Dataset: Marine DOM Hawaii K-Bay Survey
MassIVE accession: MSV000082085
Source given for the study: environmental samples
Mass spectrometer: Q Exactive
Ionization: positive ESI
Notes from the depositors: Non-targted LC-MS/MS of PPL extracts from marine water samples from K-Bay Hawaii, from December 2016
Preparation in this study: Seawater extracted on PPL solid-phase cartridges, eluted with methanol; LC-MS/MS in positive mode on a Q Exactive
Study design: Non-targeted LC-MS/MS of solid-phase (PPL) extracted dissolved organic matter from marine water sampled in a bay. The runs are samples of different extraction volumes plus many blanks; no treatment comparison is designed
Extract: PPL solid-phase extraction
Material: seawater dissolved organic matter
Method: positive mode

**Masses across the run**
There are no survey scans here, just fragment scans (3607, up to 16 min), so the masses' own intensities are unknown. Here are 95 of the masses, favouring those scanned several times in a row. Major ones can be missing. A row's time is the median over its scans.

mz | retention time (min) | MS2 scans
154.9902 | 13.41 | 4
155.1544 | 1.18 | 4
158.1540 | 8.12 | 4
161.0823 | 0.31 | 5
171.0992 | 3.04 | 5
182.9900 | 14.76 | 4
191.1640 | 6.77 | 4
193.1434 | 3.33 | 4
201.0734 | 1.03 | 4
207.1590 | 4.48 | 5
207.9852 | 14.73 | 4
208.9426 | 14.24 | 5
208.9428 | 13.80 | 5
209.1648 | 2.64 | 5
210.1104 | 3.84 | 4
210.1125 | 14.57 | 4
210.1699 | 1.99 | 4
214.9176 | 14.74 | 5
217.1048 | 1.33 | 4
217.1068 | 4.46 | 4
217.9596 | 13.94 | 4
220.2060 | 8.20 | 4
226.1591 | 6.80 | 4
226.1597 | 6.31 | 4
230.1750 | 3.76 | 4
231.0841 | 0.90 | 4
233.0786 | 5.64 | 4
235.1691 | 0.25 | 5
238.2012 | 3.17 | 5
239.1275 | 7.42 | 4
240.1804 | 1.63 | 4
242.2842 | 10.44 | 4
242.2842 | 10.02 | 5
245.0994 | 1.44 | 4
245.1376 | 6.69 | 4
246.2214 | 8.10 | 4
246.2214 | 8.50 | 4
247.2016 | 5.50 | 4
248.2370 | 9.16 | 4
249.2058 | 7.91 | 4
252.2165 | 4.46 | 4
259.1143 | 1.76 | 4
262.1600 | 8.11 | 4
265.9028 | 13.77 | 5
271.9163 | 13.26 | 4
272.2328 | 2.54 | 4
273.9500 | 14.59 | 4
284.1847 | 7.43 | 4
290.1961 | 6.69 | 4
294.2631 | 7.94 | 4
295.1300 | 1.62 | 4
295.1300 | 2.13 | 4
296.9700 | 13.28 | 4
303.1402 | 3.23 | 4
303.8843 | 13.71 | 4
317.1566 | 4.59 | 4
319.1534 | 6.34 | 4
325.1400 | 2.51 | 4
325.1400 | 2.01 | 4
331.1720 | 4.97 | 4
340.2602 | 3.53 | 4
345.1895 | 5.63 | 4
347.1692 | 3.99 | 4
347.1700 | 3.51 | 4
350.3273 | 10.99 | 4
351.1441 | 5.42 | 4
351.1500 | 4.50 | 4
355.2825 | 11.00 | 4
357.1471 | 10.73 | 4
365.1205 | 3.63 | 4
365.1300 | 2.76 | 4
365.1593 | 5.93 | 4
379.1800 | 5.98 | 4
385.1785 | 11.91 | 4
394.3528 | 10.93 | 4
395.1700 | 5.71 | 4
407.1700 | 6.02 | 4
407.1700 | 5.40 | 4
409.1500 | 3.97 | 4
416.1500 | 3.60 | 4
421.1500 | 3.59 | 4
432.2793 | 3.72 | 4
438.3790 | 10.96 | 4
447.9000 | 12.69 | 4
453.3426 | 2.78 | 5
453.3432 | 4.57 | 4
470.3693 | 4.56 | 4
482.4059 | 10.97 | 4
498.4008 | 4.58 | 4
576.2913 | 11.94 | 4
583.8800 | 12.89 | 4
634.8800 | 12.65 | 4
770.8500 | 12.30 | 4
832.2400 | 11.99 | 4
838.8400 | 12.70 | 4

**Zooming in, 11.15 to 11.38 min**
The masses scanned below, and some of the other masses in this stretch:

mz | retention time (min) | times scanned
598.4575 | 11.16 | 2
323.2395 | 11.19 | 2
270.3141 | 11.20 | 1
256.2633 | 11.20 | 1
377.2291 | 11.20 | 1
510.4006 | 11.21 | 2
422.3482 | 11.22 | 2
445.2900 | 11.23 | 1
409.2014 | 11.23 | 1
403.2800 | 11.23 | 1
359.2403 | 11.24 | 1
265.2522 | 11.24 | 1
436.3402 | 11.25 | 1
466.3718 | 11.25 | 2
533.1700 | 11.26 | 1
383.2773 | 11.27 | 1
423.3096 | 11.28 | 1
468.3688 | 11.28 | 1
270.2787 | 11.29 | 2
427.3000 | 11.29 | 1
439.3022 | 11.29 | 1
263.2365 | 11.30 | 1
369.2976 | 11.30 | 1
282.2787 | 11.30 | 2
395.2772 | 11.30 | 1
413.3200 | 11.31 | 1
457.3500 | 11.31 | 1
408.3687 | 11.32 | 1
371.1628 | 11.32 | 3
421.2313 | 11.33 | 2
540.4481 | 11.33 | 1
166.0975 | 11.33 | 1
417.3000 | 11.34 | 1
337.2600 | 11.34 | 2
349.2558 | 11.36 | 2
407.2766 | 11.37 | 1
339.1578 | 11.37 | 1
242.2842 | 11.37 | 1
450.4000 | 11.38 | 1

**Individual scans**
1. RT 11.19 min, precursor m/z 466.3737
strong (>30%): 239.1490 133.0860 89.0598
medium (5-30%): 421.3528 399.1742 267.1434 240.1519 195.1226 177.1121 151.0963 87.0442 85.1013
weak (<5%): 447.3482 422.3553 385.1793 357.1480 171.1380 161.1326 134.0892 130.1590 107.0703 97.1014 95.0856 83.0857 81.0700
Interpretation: Likely formula C24H48O7 ([M+NH4]+, ion C24H52NO7+).
Annotated peaks: 421.3528: C23H49O6+ loss of CH3NO | 267.1434: C11H23O7+ loss of C13H29N | 239.1490: C10H23O6+ | 195.1226: C8H19O5+ | 161.1326: C12H17+ | 151.0963: C6H15O4+ | 95.0856: C7H11+ | 87.0442: C4H7O2+ | 85.1013: C6H13+

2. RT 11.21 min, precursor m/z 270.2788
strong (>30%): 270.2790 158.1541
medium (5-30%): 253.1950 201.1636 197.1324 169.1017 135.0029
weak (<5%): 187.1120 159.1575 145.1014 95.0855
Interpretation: Likely formula C17H35NO ([M+H]+, ion C17H36NO+).

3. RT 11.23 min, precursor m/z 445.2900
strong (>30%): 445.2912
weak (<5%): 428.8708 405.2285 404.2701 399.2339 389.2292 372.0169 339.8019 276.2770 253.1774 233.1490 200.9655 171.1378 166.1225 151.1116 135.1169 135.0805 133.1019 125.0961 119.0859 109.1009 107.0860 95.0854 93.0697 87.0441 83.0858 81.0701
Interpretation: Tentative composition C25H42NaO5+. Another ion of the same compound would help confirm this.
Annotated peaks: 445.2912: C25H42NaO5+ (precursor) | 389.2292: C21H34NaO5+ loss of C4H8 | 253.1774: C13H26NaO3+ loss of C12H16O2 | 171.1378: C10H19O2+ | 151.1116: C10H15O+ | 135.1169: C10H15+ | 135.0805: C9H11O+ | 133.1019: C10H13+ | 125.0961: C8H13O+ | 119.0859: C9H11+ | 109.1009: C8H13+ | 107.0860: C8H11+ | 95.0854: C7H11+ | 93.0697: C7H9+ | 87.0441: C4H7O2+ | 83.0858: C6H11+ | 81.0701: C6H9+

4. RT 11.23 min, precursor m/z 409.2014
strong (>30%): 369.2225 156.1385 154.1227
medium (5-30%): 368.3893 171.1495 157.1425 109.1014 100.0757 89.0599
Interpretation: Tentative composition C18H37N2O2S3+. This scan alone may not settle the call.
Annotated peaks: 171.1495: C9H19N2O+ | 156.1385: C9H18NO+ | 154.1227: C9H16NO+ | 109.1014: C8H13+ | 100.0757: C5H10NO+
Chance of each structure for C18H36N2O2S3 [M+H]+: CCCCN(CCCC)C(=S)OSOC(=S)N(CCCC)CCCC (in silico), p=0.10 | none of these, p=0.90

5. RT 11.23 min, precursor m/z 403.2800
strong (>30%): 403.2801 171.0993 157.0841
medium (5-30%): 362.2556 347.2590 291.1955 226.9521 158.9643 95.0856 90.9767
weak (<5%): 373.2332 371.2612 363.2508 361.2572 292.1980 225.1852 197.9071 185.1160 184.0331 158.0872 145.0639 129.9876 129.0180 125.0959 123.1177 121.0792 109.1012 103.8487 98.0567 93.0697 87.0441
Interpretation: Small ions: 123.1177 C9H15+, 109.1012 C8H13+, 95.0856 C7H11+, 93.0697 C7H9+, 87.0441 C4H7O2+. Formula: undetermined. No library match.

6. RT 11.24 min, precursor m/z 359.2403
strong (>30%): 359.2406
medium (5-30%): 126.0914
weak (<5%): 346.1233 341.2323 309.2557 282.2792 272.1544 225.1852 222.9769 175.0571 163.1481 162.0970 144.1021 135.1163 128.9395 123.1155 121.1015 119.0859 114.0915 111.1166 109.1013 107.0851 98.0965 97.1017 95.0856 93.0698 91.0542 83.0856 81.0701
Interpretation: Small ions: 163.1481 C12H19+, 135.1163 C10H15+, 121.1015 C9H13+, 119.0859 C9H11+, 111.1166 C8H15+, 109.1013 C8H13+, 107.0851 C8H11+, 98.0965 C6H12N+, 97.1017 C7H13+, 95.0856 C7H11+, 93.0698 C7H9+, 91.0542 C7H7+, 83.0856 C6H11+, 81.0701 C6H9+. Formula: undetermined. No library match.

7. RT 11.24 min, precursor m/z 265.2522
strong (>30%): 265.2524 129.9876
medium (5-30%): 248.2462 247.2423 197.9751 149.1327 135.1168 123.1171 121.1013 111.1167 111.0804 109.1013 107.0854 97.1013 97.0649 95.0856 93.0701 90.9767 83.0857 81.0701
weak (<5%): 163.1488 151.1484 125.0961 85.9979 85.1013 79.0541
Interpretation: The ion is C18H33O+.
Annotated peaks: 265.2524: C18H33O+ (precursor) | 247.2423: C18H31+ loss of H2O | 163.1488: C12H19+ loss of C6H14O | 149.1327: C11H17+ loss of C7H16O | 135.1168: C10H15+ loss of C8H18O | 125.0961: C8H13O+ loss of C10H20 | 123.1171: C9H15+ loss of C9H18O | 121.1013: C9H13+ loss of C9H20O | 111.1167: C8H15+ loss of C10H18O | 111.0804: C7H11O+ loss of C11H22 | 109.1013: C8H13+ loss of C10H20O | 107.0854: C8H11+ loss of C10H22O | 97.1013: C7H13+ loss of C11H20O | 97.0649: C6H9O+ loss of C12H24 | 95.0856: C7H11+ loss of C11H22O | 93.0701: C7H9+ loss of C11H24O | 83.0857: C6H11+ loss of C12H22O | 81.0701: C6H9+ loss of C12H24O

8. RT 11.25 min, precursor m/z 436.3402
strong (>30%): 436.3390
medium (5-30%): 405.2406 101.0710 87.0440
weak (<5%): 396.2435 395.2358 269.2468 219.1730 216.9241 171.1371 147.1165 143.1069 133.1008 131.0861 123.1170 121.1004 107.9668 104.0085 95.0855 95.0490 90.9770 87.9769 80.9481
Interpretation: Small ions: 147.1165 C11H15+, 133.1008 C10H13+, 131.0861 C10H11+, 123.1170 C9H15+, 101.0710 C4H9N2O+, 95.0855 C7H11+, 87.0440 C4H7O2+. Formula: undetermined. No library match.

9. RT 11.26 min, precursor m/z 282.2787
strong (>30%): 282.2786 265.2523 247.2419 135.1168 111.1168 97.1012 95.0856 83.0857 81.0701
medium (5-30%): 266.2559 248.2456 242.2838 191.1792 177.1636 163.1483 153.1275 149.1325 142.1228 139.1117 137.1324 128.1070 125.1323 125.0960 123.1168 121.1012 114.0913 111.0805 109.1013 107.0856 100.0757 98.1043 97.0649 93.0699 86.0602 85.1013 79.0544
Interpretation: The ion is C18H36NO+.
Annotated peaks: 282.2786: C18H36NO+ (precursor) | 265.2523: C18H33O+ loss of NH3 | 247.2419: C18H31+ loss of H2O + NH3 | 153.1275: C10H17O+ loss of C8H19N | 149.1325: C11H17+ | 142.1228: C8H16NO+ loss of C10H20 | 139.1117: C9H15O+ loss of C9H21N | 137.1324: C10H17+ loss of C8H19NO | 135.1168: C10H15+ | 128.1070: C7H14NO+ loss of C11H22 | 125.1323: C9H17+ loss of C9H19NO | 125.0960: C8H13O+ loss of C10H23N | 123.1168: C9H15+ loss of C9H21NO | 121.1012: C9H13+ | 114.0913: C6H12NO+ loss of C12H24 | 111.1168: C8H15+ loss of C10H21NO | 111.0805: C7H11O+ loss of C11H25N | 109.1013: C8H13+ loss of C10H23NO | 107.0856: C8H11+ | 100.0757: C5H10NO+ loss of C13H26 | 97.1012: C7H13+ loss of C11H23NO | 97.0649: C6H9O+ loss of C12H27N | 95.0856: C7H11+ loss of C11H25NO | 93.0699: C7H9+ | 86.0602: C4H8NO+ loss of C14H28 | 85.1013: C6H13+ loss of C12H23NO | 83.0857: C6H11+ loss of C12H25NO | 81.0701: C6H9+ | 79.0544: C6H7+

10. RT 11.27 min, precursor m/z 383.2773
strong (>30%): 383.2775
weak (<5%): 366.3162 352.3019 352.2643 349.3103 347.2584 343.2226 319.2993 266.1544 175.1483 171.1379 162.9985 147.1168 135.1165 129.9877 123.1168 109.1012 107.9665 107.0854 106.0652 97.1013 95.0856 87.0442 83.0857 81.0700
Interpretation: Tentative composition C22H39O5+.
Annotated peaks: 383.2775: C22H39O5+ (precursor) | 347.2584: C22H35O3+ loss of 2 H2O | 175.1483: C13H19+ | 171.1379: C10H19O2+ | 147.1168: C11H15+ | 135.1165: C10H15+ | 123.1168: C9H15+ | 109.1012: C8H13+ | 107.0854: C8H11+ | 97.1013: C7H13+ | 95.0856: C7H11+ | 87.0442: C4H7O2+ | 83.0857: C6H11+ | 81.0700: C6H9+

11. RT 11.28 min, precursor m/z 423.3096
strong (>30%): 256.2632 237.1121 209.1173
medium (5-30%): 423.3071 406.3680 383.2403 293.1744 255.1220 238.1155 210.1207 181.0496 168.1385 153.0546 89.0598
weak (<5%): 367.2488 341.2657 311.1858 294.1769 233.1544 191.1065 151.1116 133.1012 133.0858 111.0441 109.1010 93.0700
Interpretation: Likely formula C25H42O5 ([M+H]+, ion C25H43O5+).
Annotated peaks: 423.3071: C25H43O5+ (precursor) | 367.2488: C21H35O5+ loss of C4H8 | 311.1858: C17H27O5+ loss of C8H16 | 293.1744: C17H25O4+ loss of C8H18O | 255.1220: C13H19O5+ loss of C12H24 | 237.1121: C13H17O4+ loss of C12H26O | 233.1544: C15H21O2+ loss of C10H22O3 | 209.1173: C12H17O3+ | 191.1065: C12H15O2+ | 181.0496: C9H9O4+ | 153.0546: C8H9O3+ | 93.0700: C7H9+

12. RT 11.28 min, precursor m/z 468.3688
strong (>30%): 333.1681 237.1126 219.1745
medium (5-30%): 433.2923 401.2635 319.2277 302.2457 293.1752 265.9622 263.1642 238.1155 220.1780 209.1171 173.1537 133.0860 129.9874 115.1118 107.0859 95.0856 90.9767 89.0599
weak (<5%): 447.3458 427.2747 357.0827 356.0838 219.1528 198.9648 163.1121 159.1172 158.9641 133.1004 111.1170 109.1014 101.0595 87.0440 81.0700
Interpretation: Tentative composition C27H50NO5+.
Annotated peaks: 237.1126: C13H17O4+ | 219.1745: C15H23O+ | 209.1171: C12H17O3+ | 173.1537: C10H21O2+ | 163.1121: C11H15O+ | 115.1118: C7H15O+ | 111.1170: C8H15+ | 109.1014: C8H13+ | 107.0859: C8H11+ | 95.0856: C7H11+
Chance of each structure for C27H46O5 [M+NH4]+: CC(CCCC(C)C1CCC2C3CCC4CC(O)(O)C(O)CC4(C)C3CCC12C)C(=O)O, p=0.10 | none of these, p=0.90

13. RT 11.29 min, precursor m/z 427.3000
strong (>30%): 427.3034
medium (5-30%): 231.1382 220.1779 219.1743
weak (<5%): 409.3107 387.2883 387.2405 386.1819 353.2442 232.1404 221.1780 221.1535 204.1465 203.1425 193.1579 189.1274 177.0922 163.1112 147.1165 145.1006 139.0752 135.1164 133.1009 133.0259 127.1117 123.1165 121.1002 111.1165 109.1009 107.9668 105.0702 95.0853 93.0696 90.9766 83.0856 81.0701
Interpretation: Small ions: 147.1165 C11H15+, 145.1006 C11H13+, 135.1164 C10H15+, 123.1165 C9H15+, 111.1165 C8H15+, 109.1009 C8H13+, 95.0853 C7H11+, 93.0696 C7H9+, 83.0856 C6H11+, 81.0701 C6H9+. Formula: undetermined. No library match.

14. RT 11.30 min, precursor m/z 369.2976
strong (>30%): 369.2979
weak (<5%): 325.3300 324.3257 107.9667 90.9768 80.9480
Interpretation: The ion is C20H42NaO4+. Another ion of the same compound would help confirm this.

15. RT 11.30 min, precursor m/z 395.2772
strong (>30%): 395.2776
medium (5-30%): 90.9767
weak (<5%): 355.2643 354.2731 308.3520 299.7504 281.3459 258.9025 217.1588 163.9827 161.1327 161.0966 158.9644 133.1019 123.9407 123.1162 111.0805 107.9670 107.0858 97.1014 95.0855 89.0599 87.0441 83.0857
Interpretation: Small ions: 161.1327 C12H17+, 133.1019 C10H13+, 123.1162 C9H15+, 107.0858 C8H11+, 97.1014 C7H13+, 95.0855 C7H11+, 89.0599 C4H9O2+, 87.0441 C4H7O2+, 83.0857 C6H11+. Formula: undetermined. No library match.

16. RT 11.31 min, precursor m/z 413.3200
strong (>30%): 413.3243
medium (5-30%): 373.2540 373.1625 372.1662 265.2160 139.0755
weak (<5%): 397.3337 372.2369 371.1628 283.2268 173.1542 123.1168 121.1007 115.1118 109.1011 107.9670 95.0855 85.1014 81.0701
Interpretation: Small ions: 173.1542 C10H21O2+, 109.1011 C8H13+, 95.0855 C7H11+, 85.1014 C6H13+. Formula: undetermined. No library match.

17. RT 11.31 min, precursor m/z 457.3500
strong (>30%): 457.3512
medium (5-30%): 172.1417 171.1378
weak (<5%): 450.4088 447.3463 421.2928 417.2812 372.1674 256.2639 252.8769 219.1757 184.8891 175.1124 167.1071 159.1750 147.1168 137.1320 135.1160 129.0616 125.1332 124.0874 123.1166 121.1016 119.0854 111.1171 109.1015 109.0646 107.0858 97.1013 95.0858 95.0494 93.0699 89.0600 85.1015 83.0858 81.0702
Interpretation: [M+Na]+ of C24H50O6; a weak lead is CCCCCCCCCCCCCCOCCOCCOCCOCCOCCO or something close to it. Likely class: Organooxygen compounds. Another ion of the same compound would help confirm this.
Annotated peaks: 457.3512: C24H50NaO6+ (precursor) | 219.1757: C15H23O+ | 175.1124: C12H15O+ | 171.1378: C10H19O2+ | 167.1071: C10H15O2+ | 159.1750: C10H23O+ | 147.1168: C11H15+ | 137.1320: C10H17+ | 135.1160: C10H15+ | 125.1332: C9H17+ | 123.1166: C9H15+ | 121.1016: C9H13+ | 119.0854: C9H11+ | 111.1171: C8H15+ | 109.1015: C8H13+ | 109.0646: C7H9O+ | 107.0858: C8H11+ | 97.1013: C7H13+ | 95.0858: C7H11+ | 95.0494: C6H7O+ | 93.0699: C7H9+ | 85.1015: C6H13+ | 83.0858: C6H11+ | 81.0702: C6H9+

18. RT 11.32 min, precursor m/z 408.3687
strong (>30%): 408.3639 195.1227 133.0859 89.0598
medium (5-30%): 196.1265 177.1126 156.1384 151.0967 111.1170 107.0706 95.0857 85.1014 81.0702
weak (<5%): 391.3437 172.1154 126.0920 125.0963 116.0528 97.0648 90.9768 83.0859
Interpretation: Small ions: 111.1170 C8H15+, 107.0706 C4H11O3+, 95.0857 C7H11+, 89.0598 C4H9O2+, 85.1014 C6H13+, 81.0702 C6H9+. Formula: undetermined. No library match.

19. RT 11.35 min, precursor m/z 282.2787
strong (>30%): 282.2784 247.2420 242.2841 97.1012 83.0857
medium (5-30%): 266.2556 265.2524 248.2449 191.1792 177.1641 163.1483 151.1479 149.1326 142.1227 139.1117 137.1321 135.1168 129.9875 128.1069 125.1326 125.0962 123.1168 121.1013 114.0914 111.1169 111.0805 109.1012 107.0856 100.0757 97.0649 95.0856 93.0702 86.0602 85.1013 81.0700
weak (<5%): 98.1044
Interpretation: The ion is C18H36NO+. May be an in-source fragment.
Annotated peaks: 282.2784: C18H36NO+ (precursor) | 265.2524: C18H33O+ loss of NH3 | 247.2420: C18H31+ loss of H2O + NH3 | 151.1479: C11H19+ loss of C7H17NO | 149.1326: C11H17+ | 142.1227: C8H16NO+ loss of C10H20 | 139.1117: C9H15O+ loss of C9H21N | 137.1321: C10H17+ loss of C8H19NO | 135.1168: C10H15+ | 128.1069: C7H14NO+ loss of C11H22 | 125.1326: C9H17+ loss of C9H19NO | 125.0962: C8H13O+ loss of C10H23N | 123.1168: C9H15+ loss of C9H21NO | 121.1013: C9H13+ | 114.0914: C6H12NO+ loss of C12H24 | 111.1169: C8H15+ loss of C10H21NO | 111.0805: C7H11O+ loss of C11H25N | 109.1012: C8H13+ loss of C10H23NO | 107.0856: C8H11+ | 100.0757: C5H10NO+ loss of C13H26 | 97.1012: C7H13+ loss of C11H23NO | 97.0649: C6H9O+ loss of C12H27N | 95.0856: C7H11+ loss of C11H25NO | 93.0702: C7H9+ | 86.0602: C4H8NO+ loss of C14H28 | 85.1013: C6H13+ loss of C12H23NO | 83.0857: C6H11+ loss of C12H25NO | 81.0700: C6H9+

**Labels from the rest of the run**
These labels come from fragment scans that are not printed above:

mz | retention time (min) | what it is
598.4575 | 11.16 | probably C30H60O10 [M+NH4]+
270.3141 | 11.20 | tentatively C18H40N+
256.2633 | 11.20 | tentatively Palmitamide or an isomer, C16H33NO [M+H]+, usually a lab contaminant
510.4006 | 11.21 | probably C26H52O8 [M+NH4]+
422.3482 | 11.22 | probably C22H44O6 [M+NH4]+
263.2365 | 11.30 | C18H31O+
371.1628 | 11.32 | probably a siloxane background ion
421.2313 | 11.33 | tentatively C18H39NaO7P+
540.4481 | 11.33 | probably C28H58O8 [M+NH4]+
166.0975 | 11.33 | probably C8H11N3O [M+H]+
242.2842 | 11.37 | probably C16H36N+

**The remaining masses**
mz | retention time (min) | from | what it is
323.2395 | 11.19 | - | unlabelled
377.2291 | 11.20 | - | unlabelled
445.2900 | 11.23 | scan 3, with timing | probably [M+Na]+ of the molecule that gives 423.3096 (C25H42O5)
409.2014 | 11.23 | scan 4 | tentatively C18H37N2O2S3+
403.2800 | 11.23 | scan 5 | unlabelled
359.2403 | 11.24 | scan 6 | unlabelled
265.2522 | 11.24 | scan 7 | C18H33O+
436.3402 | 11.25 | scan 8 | unlabelled
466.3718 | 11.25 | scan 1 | probably C24H48O7 [M+NH4]+
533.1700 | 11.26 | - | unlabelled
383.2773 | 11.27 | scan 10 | tentatively C22H39O5+
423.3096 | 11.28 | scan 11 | probably C25H42O5 [M+H]+
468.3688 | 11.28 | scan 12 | tentatively C27H50NO5+
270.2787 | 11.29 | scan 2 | probably C17H35NO [M+H]+
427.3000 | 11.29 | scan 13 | unlabelled
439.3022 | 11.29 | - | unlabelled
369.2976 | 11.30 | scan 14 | probably C20H42NaO4+
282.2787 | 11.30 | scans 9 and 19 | C18H36NO+
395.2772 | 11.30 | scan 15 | unlabelled
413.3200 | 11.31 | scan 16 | unlabelled
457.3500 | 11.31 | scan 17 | tentatively CCCCCCCCCCCCCCOCCOCCOCCOCCOCCO or an isomer, C24H50O6 [M+Na]+, usually a lab contaminant
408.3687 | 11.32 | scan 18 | unlabelled
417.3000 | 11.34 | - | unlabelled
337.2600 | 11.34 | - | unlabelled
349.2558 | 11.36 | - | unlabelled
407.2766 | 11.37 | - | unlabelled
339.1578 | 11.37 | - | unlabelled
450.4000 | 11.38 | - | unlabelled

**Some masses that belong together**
- At 11.28 min, 2 masses probably come from one molecule, C25H42O5: 423.3096 [M+H]+ and 445.2900 [M+Na]+.